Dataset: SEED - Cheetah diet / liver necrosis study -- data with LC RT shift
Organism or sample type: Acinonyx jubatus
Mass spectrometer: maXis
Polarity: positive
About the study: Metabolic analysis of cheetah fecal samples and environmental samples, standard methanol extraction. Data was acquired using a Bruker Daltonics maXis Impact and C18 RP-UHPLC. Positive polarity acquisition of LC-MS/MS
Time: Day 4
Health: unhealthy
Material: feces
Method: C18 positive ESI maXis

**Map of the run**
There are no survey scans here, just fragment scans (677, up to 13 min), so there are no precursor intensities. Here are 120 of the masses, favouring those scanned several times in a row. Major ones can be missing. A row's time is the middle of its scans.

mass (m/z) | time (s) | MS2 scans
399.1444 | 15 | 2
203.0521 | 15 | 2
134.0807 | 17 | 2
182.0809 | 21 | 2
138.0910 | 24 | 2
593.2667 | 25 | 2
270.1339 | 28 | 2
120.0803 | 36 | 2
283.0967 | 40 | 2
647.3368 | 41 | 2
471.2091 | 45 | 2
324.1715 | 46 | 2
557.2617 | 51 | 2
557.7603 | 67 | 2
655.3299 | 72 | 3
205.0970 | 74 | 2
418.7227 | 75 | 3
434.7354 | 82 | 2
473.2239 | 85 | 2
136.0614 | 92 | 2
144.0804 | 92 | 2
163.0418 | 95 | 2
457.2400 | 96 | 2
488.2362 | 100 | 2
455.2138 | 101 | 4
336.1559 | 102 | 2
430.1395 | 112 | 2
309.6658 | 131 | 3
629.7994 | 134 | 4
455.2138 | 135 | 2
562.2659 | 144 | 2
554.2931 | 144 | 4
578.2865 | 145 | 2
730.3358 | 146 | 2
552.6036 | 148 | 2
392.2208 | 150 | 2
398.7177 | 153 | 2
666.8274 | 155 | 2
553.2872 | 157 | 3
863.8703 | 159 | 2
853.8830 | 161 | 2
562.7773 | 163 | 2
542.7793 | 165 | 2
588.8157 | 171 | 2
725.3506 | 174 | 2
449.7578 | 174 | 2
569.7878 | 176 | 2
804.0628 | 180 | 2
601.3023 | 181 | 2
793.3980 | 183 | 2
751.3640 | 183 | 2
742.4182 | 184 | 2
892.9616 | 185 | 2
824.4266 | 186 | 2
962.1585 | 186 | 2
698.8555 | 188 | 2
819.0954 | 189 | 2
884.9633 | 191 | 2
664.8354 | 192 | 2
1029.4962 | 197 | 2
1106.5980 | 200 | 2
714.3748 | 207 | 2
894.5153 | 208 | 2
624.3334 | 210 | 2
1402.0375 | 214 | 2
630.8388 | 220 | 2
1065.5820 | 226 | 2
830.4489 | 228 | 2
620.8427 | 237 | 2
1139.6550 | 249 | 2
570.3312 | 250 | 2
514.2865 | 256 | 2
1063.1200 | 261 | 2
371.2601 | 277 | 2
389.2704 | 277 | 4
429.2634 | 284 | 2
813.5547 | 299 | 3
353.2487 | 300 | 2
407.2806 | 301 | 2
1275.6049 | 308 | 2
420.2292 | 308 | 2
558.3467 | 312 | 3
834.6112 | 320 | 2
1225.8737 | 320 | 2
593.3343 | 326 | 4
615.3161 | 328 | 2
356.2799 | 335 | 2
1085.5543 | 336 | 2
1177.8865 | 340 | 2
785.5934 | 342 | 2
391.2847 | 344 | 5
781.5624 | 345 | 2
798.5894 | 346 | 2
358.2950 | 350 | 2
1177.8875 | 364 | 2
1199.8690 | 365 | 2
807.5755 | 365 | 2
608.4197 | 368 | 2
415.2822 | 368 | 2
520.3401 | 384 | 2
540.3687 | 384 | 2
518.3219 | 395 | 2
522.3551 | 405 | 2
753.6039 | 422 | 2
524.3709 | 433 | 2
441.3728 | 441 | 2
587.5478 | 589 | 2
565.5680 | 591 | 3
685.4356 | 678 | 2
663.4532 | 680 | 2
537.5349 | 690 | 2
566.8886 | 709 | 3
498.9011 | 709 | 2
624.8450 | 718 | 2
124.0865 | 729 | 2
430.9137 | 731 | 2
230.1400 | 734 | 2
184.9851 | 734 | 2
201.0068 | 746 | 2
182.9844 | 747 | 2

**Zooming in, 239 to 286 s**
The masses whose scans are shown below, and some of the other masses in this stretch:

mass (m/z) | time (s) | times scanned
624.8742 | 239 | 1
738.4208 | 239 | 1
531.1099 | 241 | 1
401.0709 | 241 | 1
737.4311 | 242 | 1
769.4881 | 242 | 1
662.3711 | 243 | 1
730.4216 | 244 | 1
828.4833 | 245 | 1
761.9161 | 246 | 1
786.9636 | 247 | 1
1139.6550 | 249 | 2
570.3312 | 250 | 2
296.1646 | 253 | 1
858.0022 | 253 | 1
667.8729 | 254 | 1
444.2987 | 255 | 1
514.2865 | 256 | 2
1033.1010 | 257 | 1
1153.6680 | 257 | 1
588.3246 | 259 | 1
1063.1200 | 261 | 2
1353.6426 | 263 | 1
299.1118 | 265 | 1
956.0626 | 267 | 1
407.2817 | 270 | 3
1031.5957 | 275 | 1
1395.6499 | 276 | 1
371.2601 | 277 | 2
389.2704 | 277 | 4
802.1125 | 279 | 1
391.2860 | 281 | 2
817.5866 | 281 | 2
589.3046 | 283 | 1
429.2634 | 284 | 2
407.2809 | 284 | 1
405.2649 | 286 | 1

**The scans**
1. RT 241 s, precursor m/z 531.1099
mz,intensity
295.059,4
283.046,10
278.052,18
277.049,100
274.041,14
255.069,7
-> Ion formula C30H20NaO8+; adduct and structure open. (p = 0.99)

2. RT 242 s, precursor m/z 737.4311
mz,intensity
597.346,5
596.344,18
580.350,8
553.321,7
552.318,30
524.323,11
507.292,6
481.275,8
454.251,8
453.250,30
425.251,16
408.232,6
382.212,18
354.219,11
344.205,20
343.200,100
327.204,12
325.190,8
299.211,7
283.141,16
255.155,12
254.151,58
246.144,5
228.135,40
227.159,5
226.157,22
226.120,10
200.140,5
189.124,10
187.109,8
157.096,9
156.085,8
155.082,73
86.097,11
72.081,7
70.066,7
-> Small ions: 86.097 C5H12N+, 72.081 C4H10N+, 70.066 C4H8N+.

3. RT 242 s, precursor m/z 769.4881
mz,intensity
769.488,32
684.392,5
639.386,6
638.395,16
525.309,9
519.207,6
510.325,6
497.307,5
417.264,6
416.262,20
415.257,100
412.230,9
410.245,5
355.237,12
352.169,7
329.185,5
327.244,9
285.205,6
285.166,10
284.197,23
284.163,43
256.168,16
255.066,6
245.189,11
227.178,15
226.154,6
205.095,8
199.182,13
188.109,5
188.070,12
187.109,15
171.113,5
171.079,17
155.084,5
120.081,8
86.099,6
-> C36H65N8O10+; most likely C36H64N8O10 as [M+H]+. No structure assigned. (p = 0.77)

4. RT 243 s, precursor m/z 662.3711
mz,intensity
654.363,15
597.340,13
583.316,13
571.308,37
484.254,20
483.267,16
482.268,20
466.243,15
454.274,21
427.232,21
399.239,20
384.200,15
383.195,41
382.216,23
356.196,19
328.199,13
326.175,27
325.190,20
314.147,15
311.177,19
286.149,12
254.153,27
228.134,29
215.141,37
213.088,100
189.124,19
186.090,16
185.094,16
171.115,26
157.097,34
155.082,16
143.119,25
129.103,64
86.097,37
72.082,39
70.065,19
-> Neutral losses: C3H9NO2 to 571.308. Small ions: 86.097 C5H12N+, 72.082 C4H10N+, 70.065 C4H8N+. Often a marker: 86.097 (leucine or isoleucine immonium), 70.065 (proline immonium); isomers are possible.

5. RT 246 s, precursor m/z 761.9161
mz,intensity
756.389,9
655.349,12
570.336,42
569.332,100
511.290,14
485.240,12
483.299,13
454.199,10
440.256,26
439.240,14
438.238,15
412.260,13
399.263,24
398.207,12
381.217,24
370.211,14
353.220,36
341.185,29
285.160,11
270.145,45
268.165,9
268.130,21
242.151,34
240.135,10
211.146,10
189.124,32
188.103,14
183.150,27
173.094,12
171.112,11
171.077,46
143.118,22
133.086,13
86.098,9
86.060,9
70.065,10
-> Small ions: 86.060 C4H8NO+, 70.065 C4H8N+.

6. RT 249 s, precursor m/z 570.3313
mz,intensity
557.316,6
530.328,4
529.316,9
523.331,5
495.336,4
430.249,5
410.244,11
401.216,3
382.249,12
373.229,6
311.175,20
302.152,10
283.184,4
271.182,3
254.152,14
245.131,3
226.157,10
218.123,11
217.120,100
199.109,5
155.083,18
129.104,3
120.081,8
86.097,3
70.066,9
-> Small ions: 70.066 C4H8N+. Tentative formulas, best first: C35H44N3O4+, score 0.15.

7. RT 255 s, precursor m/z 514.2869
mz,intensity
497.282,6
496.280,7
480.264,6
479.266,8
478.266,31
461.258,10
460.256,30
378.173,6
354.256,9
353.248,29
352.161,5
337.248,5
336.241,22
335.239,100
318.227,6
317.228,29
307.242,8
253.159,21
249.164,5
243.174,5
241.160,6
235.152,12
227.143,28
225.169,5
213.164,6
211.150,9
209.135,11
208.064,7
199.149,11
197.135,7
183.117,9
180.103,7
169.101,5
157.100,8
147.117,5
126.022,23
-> Neutral losses: 2 H2O to 478.266, 3 H2O to 460.256. [M+H]+ of C26H43NO7S; best candidate, uncertain: 7-oxo-taurodeoxycholate, CC(CCC(=O)NCCS(=O)(=O)O)C1CCC2C3C(=O)CC4CC(O)CCC4(C)C3CC(O)C12C. (p = 0.52). Likely class: Steroids and steroid derivatives.
Ranked candidates for C26H43NO7S [M+H]+:
  0.52 7-oxo-taurodeoxycholate, CC(CCC(=O)NCCS(=O)(=O)O)C1CCC2C3C(=O)CC4CC(O)CCC4(C)C3CC(O)C12C
  0.48 not listed

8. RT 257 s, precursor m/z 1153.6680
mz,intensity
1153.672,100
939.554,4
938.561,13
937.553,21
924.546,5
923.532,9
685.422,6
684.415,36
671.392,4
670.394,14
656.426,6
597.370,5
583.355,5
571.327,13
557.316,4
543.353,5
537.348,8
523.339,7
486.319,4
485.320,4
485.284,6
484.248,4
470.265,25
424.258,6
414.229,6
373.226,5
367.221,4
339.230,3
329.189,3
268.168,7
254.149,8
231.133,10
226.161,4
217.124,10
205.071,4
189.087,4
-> Ion formula probably C56H89N12O14+. This ion alone may not settle the call. (p = 0.74)

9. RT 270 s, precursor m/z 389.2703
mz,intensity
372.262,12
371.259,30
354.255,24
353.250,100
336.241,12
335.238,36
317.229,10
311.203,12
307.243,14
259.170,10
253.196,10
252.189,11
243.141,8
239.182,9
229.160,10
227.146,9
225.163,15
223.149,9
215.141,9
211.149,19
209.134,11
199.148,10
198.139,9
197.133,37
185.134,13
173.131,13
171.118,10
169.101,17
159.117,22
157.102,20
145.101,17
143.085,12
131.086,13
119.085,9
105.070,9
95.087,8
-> Ion formula C24H37O4+; adduct and structure open. (p = 0.99) Likely class: Steroids and steroid derivatives.

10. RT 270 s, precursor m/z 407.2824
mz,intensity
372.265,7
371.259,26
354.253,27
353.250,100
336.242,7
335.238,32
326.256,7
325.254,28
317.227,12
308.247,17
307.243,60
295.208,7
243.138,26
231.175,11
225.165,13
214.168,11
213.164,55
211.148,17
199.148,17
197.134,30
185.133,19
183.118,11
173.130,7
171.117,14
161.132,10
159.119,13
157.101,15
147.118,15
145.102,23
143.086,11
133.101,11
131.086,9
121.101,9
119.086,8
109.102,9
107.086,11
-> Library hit: 3-alpha-7-beta-12-keto; C24H38O5; [M+H]+; CC(CCC(=O)O)C1CCC2C3C(O)CC4CC(O)CCC4(C)C3CC(=O)C12C. Class: Lipids and lipid-like molecules > Steroids and steroid derivatives.

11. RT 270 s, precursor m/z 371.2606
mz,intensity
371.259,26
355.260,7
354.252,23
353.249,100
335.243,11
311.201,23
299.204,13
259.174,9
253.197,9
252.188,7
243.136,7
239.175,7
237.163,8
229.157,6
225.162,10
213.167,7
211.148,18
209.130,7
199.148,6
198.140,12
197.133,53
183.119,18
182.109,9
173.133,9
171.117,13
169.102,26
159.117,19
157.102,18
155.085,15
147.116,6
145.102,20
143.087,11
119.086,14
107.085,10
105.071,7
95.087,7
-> Ion formula C24H35O3+; adduct and structure open. (p = 1.00) Likely class: Steroids and steroid derivatives. Possibly formed in the source.

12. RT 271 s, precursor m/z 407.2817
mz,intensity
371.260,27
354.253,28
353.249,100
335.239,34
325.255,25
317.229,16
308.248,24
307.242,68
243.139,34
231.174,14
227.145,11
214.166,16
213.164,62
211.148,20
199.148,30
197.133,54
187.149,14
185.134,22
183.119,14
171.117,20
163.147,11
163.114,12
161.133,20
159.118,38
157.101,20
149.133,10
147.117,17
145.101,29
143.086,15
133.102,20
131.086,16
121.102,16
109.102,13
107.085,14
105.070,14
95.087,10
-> 3-alpha-7-beta-12-keto, C24H38O5, [M+H]+, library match (level 2). SMILES OC1CCC2(C)C(C1)CC(O)C1C2CC(=O)C2(C)C(C(C)CCC(=O)O)CCC12. Belongs to Lipids and lipid-like molecules > Steroids and steroid derivatives.

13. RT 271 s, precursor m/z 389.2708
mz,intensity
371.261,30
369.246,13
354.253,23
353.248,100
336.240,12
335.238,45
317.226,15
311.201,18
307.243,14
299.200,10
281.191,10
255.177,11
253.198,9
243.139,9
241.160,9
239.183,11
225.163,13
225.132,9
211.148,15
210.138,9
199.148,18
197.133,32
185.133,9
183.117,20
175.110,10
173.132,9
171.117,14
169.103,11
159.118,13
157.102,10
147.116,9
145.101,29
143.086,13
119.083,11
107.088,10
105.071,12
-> Ion formula C24H37O4+; adduct and structure open. (p = 1.00) Likely class: Steroids and steroid derivatives.

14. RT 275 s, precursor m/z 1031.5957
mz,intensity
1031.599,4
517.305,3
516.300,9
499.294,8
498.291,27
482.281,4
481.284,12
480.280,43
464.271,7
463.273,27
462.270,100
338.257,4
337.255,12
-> Ion formula C52H91N2O14S2+; adduct and structure open. (p = 1.00) Likely class: Steroids and steroid derivatives.

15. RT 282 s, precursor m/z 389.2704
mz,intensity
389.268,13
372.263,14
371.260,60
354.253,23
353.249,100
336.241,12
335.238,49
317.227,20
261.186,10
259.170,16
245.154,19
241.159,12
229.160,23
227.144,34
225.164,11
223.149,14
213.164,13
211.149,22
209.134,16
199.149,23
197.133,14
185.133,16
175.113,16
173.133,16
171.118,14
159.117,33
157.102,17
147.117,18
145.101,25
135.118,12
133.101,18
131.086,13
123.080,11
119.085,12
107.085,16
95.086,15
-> Ion formula C24H37O4+; adduct and structure open. (p = 1.00) Likely class: Steroids and steroid derivatives.

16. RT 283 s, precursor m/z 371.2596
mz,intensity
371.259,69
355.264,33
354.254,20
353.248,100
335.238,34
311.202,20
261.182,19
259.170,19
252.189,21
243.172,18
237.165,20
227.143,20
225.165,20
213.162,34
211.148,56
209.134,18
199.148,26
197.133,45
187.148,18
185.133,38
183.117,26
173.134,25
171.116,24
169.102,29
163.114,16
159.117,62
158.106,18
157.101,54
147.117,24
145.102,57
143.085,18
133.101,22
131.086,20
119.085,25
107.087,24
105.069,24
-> Ion formula C24H35O3+; adduct and structure open. (p = 1.00) Likely class: Steroids and steroid derivatives.

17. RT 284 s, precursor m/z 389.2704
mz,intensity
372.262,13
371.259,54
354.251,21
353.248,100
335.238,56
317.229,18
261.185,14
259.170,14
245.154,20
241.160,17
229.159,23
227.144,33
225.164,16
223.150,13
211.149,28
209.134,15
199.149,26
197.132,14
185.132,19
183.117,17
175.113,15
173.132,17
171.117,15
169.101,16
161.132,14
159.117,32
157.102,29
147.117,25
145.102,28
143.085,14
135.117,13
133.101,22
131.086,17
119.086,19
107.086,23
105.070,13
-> Peaks explained: 371.259 C24H35O3+, 353.248 C24H33O2+, 335.238 C24H31O+, 227.144 C16H19O+. Ion formula C24H37O4+; adduct and structure open. (p = 1.00) Likely class: Steroids and steroid derivatives.

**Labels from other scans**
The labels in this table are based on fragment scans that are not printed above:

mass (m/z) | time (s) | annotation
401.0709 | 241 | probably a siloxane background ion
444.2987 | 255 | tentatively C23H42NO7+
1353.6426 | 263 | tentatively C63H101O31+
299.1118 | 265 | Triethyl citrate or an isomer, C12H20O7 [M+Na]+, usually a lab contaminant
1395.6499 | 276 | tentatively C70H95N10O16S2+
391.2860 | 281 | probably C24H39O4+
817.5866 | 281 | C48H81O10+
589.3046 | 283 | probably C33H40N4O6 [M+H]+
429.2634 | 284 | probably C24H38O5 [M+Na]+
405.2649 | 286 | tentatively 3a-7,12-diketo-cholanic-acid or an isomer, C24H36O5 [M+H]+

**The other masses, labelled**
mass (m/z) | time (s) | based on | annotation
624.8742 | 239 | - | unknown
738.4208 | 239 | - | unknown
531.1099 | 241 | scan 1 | C30H20NaO8+
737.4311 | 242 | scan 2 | unknown
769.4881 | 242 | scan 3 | probably C36H64N8O10 [M+H]+
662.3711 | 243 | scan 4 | unknown
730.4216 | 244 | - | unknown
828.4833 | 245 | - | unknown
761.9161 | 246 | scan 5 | unknown
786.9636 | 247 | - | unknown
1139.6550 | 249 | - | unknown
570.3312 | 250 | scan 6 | unknown
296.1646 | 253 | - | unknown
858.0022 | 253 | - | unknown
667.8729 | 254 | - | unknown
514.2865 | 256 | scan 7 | tentatively 7-oxo-taurodeoxycholate, C26H43NO7S [M+H]+
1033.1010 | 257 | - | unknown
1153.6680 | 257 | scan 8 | tentatively C56H89N12O14+
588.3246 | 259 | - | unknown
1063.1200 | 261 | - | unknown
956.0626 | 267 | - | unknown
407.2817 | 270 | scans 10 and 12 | putatively 3-alpha-7-beta-12-keto, C24H38O5 [M+H]+
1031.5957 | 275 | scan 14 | C52H91N2O14S2+
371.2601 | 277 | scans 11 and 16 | C24H35O3+
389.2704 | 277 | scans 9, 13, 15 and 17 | C24H37O4+
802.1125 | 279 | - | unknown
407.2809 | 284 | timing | probably [M+H]+ of the molecule that gives 429.2634 (C24H38O5)

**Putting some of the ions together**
- At 284 s, 2 masses probably come from one molecule, C24H38O5: 429.2634 [M+Na]+ and 407.2809 [M+H]+.